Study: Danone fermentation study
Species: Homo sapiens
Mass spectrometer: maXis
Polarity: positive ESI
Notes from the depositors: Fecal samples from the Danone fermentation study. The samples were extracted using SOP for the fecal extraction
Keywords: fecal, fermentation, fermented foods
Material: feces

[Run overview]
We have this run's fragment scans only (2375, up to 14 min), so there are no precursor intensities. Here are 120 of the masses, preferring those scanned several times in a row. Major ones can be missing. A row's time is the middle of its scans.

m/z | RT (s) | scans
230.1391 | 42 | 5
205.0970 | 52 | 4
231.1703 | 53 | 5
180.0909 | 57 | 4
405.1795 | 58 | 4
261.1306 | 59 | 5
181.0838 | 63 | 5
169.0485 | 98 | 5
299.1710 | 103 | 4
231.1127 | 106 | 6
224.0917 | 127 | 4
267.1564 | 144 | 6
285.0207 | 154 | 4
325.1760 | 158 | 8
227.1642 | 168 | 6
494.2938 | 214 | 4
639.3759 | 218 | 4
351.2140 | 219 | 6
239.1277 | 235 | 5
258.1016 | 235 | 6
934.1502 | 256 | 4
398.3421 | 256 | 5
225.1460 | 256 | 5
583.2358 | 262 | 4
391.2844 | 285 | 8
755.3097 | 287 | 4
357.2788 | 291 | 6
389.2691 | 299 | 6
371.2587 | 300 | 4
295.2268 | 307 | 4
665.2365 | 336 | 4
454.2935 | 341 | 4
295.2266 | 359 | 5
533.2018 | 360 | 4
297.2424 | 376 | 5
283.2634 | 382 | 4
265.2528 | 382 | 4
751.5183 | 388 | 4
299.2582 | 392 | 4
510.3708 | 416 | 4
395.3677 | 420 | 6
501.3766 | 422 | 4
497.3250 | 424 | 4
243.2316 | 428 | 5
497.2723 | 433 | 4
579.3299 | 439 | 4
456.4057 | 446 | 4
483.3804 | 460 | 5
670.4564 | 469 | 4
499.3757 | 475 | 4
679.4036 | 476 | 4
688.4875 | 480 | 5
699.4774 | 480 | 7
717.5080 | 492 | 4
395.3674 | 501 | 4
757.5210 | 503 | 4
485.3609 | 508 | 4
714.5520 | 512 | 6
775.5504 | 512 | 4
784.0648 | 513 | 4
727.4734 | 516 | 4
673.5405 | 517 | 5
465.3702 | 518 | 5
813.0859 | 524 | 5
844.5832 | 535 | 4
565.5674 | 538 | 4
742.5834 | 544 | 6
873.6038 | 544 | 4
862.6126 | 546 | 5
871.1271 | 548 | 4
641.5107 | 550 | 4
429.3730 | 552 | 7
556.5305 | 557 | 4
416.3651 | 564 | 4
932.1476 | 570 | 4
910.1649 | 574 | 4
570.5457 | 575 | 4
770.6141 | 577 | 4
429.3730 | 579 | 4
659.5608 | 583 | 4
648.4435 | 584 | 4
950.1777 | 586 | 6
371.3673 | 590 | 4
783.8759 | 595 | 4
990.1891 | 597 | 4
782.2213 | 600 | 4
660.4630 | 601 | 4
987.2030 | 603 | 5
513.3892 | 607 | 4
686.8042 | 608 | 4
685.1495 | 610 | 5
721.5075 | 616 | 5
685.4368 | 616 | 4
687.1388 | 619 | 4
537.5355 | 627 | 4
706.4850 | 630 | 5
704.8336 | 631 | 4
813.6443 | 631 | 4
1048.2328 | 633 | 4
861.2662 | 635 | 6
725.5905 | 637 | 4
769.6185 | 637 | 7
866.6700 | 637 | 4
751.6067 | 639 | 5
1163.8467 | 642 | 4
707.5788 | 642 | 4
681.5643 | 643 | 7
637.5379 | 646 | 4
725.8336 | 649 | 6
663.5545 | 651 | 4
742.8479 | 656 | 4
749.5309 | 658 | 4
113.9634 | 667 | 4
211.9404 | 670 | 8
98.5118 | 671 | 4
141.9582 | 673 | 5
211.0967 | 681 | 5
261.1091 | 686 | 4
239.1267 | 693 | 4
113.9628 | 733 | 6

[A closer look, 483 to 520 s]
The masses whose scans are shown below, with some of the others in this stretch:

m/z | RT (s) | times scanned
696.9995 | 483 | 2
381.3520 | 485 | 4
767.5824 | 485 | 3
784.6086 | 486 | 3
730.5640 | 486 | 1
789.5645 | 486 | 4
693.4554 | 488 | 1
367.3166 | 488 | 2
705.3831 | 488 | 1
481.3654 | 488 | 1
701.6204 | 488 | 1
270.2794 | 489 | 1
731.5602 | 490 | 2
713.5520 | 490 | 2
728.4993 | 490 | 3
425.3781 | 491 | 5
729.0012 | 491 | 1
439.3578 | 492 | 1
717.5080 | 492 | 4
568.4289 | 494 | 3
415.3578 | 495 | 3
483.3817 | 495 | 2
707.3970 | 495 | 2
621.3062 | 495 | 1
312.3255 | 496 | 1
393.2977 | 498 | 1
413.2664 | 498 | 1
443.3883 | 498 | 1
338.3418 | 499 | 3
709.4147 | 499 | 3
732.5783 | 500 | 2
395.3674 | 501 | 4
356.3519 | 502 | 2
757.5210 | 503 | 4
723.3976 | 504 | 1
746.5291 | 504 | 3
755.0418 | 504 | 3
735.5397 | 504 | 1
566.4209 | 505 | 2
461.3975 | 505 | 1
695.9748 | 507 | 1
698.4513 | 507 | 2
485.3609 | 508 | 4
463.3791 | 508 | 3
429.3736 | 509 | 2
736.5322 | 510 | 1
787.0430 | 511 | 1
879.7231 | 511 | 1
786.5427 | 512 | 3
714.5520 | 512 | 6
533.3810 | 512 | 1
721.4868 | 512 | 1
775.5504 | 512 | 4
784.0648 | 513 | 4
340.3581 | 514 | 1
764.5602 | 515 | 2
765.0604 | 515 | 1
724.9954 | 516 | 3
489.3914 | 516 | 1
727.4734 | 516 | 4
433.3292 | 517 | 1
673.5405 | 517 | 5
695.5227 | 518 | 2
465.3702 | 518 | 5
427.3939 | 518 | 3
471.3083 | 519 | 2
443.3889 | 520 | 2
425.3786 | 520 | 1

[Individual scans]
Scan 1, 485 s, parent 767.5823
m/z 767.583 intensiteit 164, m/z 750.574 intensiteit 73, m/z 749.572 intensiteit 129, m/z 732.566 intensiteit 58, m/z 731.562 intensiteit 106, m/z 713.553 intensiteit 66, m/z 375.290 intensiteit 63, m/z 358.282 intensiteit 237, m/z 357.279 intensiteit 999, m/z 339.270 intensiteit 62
Ion formula C48H79O7+; adduct and structure open. Likely class: Steroids and steroid derivatives.
Annotated peaks: m/z 357.279 C24H37O2+; m/z 375.290 C24H39O3+; m/z 731.562 C48H75O5+; m/z 749.572 C48H77O6+; m/z 767.583 precursor

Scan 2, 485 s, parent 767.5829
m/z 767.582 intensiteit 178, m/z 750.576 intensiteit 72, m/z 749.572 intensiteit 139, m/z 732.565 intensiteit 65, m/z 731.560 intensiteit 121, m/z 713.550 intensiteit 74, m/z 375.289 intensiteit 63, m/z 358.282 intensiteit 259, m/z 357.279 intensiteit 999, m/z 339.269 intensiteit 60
Ion formula C48H79O7+; adduct and structure open. Likely class: Steroids and steroid derivatives.
Annotated peaks: m/z 339.269 C24H35O+; m/z 357.279 C24H37O2+; m/z 375.289 C24H39O3+; m/z 713.550 C48H73O4+; m/z 731.560 C48H75O5+; m/z 749.572 C48H77O6+; m/z 767.582 precursor

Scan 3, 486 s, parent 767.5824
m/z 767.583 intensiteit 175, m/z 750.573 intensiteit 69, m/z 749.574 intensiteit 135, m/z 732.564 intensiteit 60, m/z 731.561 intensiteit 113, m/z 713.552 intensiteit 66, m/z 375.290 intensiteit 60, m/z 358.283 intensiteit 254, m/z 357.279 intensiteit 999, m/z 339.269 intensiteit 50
Ion formula C48H79O7+; adduct and structure open. Likely class: Steroids and steroid derivatives.
Annotated peaks: m/z 339.269 C24H35O+; m/z 357.279 C24H37O2+; m/z 375.290 C24H39O3+; m/z 713.552 C48H73O4+; m/z 731.561 C48H75O5+; m/z 767.583 precursor

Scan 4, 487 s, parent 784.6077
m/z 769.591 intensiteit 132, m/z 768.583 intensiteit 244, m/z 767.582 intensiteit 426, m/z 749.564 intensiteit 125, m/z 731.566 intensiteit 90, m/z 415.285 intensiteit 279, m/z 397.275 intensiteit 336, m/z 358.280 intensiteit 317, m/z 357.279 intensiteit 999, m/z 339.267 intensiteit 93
Tentative composition C48H82NO7+. A better scan would help confirm this.
Annotated peaks: m/z 339.267 C24H35O+; m/z 357.279 C24H37O2+; m/z 397.275 C29H35N+•; m/z 415.285 C26H39O4+; m/z 767.582 C48H79O7+

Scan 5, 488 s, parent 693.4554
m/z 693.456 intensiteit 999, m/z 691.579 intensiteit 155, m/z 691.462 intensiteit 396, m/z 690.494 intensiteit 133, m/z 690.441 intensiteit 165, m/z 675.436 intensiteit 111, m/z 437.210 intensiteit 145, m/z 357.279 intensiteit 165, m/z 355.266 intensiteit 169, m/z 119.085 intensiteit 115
Ion formula C37H66NaO10+; adduct and structure open. A better scan would help confirm this.

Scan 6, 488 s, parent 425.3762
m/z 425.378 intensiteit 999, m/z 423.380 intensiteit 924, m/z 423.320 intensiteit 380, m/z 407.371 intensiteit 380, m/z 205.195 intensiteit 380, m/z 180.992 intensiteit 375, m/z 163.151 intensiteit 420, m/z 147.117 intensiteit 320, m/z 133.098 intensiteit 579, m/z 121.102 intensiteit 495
Ion formula C30H49O+; adduct and structure open. A better scan would help confirm this. Much of the strong signal is not assigned to this ion.

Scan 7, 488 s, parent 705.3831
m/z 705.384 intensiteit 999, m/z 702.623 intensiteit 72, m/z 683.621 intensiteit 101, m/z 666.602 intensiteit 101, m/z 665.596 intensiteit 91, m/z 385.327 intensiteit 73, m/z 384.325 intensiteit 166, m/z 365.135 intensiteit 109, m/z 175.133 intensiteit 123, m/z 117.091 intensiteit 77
Tentative composition C36H58NaO12+. A better scan would help confirm this.

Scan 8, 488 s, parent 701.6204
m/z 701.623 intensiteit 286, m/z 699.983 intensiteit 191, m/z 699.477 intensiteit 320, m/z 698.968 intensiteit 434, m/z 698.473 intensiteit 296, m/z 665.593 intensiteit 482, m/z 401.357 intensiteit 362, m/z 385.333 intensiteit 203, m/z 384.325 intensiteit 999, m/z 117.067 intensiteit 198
Ion formula C44H81N2O4+; adduct and structure open. A better scan would help confirm this.

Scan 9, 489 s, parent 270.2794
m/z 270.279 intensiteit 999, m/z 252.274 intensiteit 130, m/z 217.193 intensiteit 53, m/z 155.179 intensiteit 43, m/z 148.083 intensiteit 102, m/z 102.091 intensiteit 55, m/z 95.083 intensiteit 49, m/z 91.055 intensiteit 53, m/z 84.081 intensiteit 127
Tentative composition C17H36NO+.

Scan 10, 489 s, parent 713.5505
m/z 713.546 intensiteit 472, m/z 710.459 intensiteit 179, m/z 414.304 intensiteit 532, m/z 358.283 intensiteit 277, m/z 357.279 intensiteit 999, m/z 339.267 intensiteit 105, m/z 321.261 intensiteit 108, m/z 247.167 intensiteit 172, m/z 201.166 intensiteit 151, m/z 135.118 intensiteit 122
The ion at 357.279 would be the monomer if this is a proton-bound dimer. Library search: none. Formula: undetermined.

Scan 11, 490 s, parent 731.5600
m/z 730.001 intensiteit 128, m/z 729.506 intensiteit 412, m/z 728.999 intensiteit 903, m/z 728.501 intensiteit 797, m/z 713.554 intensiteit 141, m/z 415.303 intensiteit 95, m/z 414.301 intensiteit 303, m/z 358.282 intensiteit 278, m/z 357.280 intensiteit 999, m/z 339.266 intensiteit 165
Tentative composition C48H75O5+. Much of the strong signal is not assigned to this ion.

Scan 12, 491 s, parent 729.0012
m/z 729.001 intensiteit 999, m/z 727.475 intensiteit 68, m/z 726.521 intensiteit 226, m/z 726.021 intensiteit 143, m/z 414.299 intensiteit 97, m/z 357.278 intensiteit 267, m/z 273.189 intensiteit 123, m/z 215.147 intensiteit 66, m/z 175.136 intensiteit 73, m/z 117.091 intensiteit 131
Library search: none. Formula: undetermined. Fragments with one fitting formula: 117.091 C6H13O2+.

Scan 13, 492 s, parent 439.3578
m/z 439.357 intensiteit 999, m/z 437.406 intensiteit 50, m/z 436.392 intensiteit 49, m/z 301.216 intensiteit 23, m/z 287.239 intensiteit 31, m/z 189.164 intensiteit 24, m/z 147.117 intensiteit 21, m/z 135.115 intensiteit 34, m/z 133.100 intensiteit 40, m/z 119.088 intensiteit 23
Tentative composition C30H47O2+.

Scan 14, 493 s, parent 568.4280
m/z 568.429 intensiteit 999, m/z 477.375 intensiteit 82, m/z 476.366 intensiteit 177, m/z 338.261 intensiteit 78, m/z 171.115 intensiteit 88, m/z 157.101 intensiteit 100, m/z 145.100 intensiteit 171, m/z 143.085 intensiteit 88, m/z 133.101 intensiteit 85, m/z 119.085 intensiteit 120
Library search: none. Formula: undetermined. Fragments with one fitting formula: 157.101 C12H13+, 145.100 C11H13+, 143.085 C11H11+, 133.101 C10H13+.

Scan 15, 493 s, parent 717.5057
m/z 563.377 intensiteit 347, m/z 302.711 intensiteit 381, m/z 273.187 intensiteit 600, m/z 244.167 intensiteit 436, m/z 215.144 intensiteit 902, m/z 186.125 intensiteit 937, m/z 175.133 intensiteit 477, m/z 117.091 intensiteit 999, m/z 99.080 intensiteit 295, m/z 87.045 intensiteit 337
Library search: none. Formula: undetermined. Fragments with one fitting formula: 117.091 C6H13O2+, 87.045 C4H7O2+.

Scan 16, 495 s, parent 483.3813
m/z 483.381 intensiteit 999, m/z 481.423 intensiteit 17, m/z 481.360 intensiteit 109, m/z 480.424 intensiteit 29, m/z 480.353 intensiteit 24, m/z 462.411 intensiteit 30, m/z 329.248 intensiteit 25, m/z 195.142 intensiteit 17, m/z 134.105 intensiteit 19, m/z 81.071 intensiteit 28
Tentative composition C32H51O3+. A better scan would help confirm this.

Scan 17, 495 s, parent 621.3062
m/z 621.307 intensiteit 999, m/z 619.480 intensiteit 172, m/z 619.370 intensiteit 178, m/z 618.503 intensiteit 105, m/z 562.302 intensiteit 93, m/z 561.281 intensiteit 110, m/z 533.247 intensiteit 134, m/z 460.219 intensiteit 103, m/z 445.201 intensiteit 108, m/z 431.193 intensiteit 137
Tentative composition C37H41N4O5+. A better scan would help confirm this.

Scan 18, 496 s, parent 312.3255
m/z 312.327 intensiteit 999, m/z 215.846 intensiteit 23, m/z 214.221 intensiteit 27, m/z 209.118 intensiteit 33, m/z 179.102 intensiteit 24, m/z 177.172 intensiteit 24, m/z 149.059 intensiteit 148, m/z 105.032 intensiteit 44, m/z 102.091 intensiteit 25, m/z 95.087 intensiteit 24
Tentative composition C20H42NO+. A better scan would help confirm this.

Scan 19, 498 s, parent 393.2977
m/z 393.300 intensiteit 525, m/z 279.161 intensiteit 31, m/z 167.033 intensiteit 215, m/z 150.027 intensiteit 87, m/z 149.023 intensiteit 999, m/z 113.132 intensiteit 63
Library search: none. Ranked ion formulas (unconfirmed): C22H42NaO4+ 0.10. Fragments with one fitting formula: 113.132 C8H17+.

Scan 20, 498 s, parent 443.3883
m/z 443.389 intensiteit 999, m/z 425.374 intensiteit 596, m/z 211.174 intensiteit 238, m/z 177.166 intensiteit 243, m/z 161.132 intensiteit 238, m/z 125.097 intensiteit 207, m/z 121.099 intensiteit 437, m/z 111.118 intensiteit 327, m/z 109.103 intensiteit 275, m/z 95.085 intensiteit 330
Tentative composition C30H51O2+.

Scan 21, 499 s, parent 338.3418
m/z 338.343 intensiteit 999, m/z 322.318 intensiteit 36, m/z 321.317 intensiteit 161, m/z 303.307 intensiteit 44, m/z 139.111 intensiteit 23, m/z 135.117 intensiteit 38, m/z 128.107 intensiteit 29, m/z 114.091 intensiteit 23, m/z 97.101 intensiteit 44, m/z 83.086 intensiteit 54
Ion formula C22H44NO+; adduct and structure open.

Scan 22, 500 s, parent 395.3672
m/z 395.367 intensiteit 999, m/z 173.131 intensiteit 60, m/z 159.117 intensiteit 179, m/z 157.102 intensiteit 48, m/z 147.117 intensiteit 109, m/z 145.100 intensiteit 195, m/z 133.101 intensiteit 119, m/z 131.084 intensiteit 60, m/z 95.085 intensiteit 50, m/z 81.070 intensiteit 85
Tentative composition C29H47+. Likely class: Steroids and steroid derivatives.
Annotated peaks: m/z 81.070 C6H9+; m/z 95.085 C7H11+; m/z 133.101 C10H13+; m/z 147.117 C11H15+; m/z 157.102 C12H13+; m/z 159.117 C12H15+; m/z 395.367 precursor
Structure candidates, most likely first: 0.19 Ikshusterol, CCC(CCC(C)C1CCC2C3C(O)C=C4CC(O)CCC4(C)C3CCC12C)C(C)C as [M+H-2H2O]+; 0.04 Stigmast-4-ene-3,6-diol, CCC(CCC(C)C1CCC2C3CC(O)C4=CC(O)CCC4(C)C3CCC12C)C(C)C as [M+H-2H2O]+; 0.04 CCC(CCC(C)C1CCC2C3C=CC4=CC=CCC4(C)C3CCC12C)C(C)C as [M+H]+; 0.73 something else

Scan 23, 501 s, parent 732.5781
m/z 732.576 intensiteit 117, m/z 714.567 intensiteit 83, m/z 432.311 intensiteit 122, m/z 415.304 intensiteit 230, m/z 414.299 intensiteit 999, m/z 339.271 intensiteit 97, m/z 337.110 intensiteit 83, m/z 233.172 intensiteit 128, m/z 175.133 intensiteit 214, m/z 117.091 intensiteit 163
Tentative composition C44H78NO7+.
Annotated peaks: m/z 117.091 C6H13O2+; m/z 175.133 C9H19O3+; m/z 414.299 C26H40NO3+; m/z 432.311 C26H42NO4+; m/z 714.567 C44H76NO6+; m/z 732.576 precursor

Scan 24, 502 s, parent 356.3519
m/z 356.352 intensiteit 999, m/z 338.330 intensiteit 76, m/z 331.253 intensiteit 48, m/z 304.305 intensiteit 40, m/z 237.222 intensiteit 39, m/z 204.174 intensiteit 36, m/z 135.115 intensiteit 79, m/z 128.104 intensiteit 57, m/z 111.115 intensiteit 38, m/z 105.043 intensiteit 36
Tentative composition C22H46NO2+.

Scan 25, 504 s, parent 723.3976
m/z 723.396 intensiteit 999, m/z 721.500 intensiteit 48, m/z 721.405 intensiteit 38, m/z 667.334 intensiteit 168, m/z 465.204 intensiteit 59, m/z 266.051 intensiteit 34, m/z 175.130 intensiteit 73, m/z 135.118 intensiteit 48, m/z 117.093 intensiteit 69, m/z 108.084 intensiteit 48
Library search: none. Formula: undetermined. Mass differences fit C4H8 to 667.334.

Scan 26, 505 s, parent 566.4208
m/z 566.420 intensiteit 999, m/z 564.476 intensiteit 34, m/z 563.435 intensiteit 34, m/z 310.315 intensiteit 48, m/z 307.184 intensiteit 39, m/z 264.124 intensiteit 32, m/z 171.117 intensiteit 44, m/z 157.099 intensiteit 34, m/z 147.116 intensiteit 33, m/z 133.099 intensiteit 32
Tentative composition C36H56NO4+. A better scan would help confirm this.

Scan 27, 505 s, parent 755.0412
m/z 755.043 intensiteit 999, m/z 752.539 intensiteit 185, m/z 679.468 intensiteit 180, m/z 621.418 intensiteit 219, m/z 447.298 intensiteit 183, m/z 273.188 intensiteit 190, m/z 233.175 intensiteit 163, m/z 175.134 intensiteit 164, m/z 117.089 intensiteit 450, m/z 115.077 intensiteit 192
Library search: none. Formula: undetermined.

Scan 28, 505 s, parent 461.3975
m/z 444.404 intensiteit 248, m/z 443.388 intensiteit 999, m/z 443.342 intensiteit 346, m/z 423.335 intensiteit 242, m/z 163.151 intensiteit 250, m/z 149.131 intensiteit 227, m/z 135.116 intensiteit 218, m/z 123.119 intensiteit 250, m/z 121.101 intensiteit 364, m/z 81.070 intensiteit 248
Ion formula C30H53O3+; adduct and structure open. A better scan would help confirm this.

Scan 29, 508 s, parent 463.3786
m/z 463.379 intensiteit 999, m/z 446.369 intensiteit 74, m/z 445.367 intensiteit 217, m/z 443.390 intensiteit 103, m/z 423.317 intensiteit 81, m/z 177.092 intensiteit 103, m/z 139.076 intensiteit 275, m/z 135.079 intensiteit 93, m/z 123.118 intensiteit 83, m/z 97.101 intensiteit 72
Ion formula C29H51O4+; adduct and structure open.

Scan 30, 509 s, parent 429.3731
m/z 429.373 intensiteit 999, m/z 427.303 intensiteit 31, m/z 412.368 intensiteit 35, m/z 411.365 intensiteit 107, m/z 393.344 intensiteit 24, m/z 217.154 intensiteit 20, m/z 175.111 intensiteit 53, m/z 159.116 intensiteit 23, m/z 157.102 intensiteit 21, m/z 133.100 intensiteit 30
Ion formula C29H49O2+; adduct and structure open. A better scan would help confirm this.

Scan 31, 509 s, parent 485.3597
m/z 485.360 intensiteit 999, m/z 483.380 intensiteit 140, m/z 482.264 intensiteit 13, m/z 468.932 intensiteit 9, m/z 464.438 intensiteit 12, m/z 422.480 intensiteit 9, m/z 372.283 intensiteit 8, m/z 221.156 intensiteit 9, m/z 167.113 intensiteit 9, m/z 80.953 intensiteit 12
Tentative composition C29H50NaO4+. Another ion of the same compound would help confirm this.

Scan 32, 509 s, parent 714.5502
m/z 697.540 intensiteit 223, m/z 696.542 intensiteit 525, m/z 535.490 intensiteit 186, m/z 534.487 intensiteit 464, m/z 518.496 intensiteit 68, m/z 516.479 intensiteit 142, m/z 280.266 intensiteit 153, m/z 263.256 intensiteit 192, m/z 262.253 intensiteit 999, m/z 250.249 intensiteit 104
A weak lead: HexCer 34:2;O3, C40H75NO9, [M+H]+.
Annotated peaks: m/z 262.253 C18H32N+; m/z 534.487 C34H64NO3+; m/z 696.542 C40H74NO8+

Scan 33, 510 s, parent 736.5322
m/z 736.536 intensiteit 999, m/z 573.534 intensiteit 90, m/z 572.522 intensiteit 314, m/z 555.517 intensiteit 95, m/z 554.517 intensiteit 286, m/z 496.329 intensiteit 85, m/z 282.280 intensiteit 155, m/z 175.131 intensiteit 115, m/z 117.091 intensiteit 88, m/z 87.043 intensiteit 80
Elutes with scan 32, and together they fit one molecule, C40H75NO9, as [M+H]+ there and [M+Na]+ here. The ion is then C40H75NNaO9+.

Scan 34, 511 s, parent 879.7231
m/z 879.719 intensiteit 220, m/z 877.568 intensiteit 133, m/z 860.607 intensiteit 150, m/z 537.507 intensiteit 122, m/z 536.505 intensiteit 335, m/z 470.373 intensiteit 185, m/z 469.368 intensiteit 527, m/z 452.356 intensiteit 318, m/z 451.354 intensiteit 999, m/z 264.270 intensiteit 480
Tentative composition C58H96NaO4+.

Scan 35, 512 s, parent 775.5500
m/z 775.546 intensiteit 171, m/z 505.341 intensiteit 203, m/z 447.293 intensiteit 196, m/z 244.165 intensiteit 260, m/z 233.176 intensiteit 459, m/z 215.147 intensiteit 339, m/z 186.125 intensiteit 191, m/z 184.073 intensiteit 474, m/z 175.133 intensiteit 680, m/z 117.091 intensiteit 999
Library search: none. Formula: undetermined. Fragments with one fitting formula: 117.091 C6H13O2+.

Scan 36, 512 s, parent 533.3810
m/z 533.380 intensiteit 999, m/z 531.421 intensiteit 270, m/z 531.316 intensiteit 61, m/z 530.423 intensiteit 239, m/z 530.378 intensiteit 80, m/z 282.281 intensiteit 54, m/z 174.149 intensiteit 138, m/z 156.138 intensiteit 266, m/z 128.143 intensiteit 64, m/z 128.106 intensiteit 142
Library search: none. Formula: undetermined. Fragments with one fitting formula: 156.138 C9H18NO+, 128.143 C8H18N+.

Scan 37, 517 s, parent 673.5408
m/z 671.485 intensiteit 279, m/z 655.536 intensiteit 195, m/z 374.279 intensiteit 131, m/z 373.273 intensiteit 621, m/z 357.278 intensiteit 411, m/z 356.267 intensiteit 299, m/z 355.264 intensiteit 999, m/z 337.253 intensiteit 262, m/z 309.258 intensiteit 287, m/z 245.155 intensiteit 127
Likely formula C42H72O6 ([M+H]+, ion C42H73O6+). Likely class: Steroids and steroid derivatives.
Annotated peaks: m/z 309.258 C23H33+; m/z 337.253 C24H33O+; m/z 355.264 C24H35O2+; m/z 357.278 C24H37O2+; m/z 373.273 C24H37O3+

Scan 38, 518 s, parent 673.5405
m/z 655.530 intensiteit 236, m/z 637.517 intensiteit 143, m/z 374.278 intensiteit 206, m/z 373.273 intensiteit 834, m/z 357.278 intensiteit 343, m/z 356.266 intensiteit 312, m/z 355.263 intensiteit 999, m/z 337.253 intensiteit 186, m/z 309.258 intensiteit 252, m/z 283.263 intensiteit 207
Likely formula C42H72O6 ([M+H]+, ion C42H73O6+). Likely class: Steroids and steroid derivatives.
Annotated peaks: m/z 283.263 C18H35O2+; m/z 309.258 C23H33+; m/z 337.253 C24H33O+; m/z 355.263 C24H35O2+; m/z 357.278 C24H37O2+; m/z 373.273 C24H37O3+; m/z 637.517 C42H69O4+; m/z 655.530 C42H71O5+

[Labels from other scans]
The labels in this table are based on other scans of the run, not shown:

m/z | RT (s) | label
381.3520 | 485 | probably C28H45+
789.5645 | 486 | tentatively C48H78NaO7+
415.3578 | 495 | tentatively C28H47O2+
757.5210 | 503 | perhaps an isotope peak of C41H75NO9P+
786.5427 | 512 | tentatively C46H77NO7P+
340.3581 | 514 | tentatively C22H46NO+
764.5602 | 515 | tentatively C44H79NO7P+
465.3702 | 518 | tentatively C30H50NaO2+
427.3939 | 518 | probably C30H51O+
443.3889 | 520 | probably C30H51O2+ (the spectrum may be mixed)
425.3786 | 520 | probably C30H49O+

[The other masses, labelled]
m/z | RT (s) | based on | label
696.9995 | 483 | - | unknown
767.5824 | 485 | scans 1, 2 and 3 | C48H79O7+
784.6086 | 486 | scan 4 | tentatively C48H82NO7+
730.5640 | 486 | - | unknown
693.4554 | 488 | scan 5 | probably C37H66NaO10+
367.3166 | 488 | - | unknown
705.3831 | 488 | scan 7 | tentatively C36H58NaO12+
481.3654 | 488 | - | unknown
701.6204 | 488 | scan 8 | probably C44H81N2O4+
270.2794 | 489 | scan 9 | tentatively C17H36NO+
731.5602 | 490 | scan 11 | tentatively C48H75O5+ (the spectrum may be mixed)
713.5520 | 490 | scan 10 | unknown
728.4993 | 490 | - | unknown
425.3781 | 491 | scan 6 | probably C30H49O+ (the spectrum may be mixed)
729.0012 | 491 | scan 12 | unknown
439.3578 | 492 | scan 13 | tentatively C30H47O2+
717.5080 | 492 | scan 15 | unknown
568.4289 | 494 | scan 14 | unknown
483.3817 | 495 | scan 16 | tentatively C32H51O3+
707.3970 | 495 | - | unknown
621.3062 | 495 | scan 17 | tentatively C37H41N4O5+
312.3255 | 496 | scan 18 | tentatively C20H42NO+
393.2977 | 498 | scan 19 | unknown
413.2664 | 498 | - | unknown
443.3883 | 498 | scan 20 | tentatively C30H51O2+
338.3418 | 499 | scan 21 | probably C22H44NO+
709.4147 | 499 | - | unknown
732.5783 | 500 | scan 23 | tentatively C44H78NO7+
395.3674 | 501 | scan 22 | tentatively C29H47+
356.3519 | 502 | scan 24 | tentatively C22H46NO2+
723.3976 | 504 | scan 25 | unknown
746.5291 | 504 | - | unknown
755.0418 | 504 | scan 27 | unknown
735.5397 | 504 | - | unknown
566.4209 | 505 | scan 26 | tentatively C36H56NO4+
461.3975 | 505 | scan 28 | probably C30H53O3+
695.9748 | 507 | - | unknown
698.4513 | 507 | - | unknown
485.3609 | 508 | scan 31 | tentatively C29H50NaO4+
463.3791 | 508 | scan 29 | probably C29H51O4+
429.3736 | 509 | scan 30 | probably C29H49O2+
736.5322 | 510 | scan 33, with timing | probably [M+Na]+ of the molecule that gives 714.5520 (tentatively HexCer 34:2;O3)
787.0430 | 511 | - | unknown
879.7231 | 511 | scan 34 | tentatively C58H96NaO4+
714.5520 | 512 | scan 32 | tentatively HexCer 34:2;O3, C40H75NO9 [M+H]+
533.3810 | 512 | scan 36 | unknown
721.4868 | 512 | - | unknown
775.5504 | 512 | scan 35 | unknown
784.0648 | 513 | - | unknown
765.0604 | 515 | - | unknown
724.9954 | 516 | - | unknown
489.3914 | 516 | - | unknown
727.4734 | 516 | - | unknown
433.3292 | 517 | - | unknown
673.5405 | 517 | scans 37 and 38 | probably C42H72O6 [M+H]+
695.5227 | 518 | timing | probably [M+Na]+ of the molecule that gives 673.5405 (C42H72O6)
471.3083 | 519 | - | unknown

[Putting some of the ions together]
- At 512 s, 2 masses probably come from one molecule, tentatively HexCer 34:2;O3 (C40H75NO9): 714.5520 [M+H]+ and 736.5322 [M+Na]+.
- At 517 s, 2 masses probably come from one molecule, C42H72O6: 673.5405 [M+H]+ and 695.5227 [M+Na]+.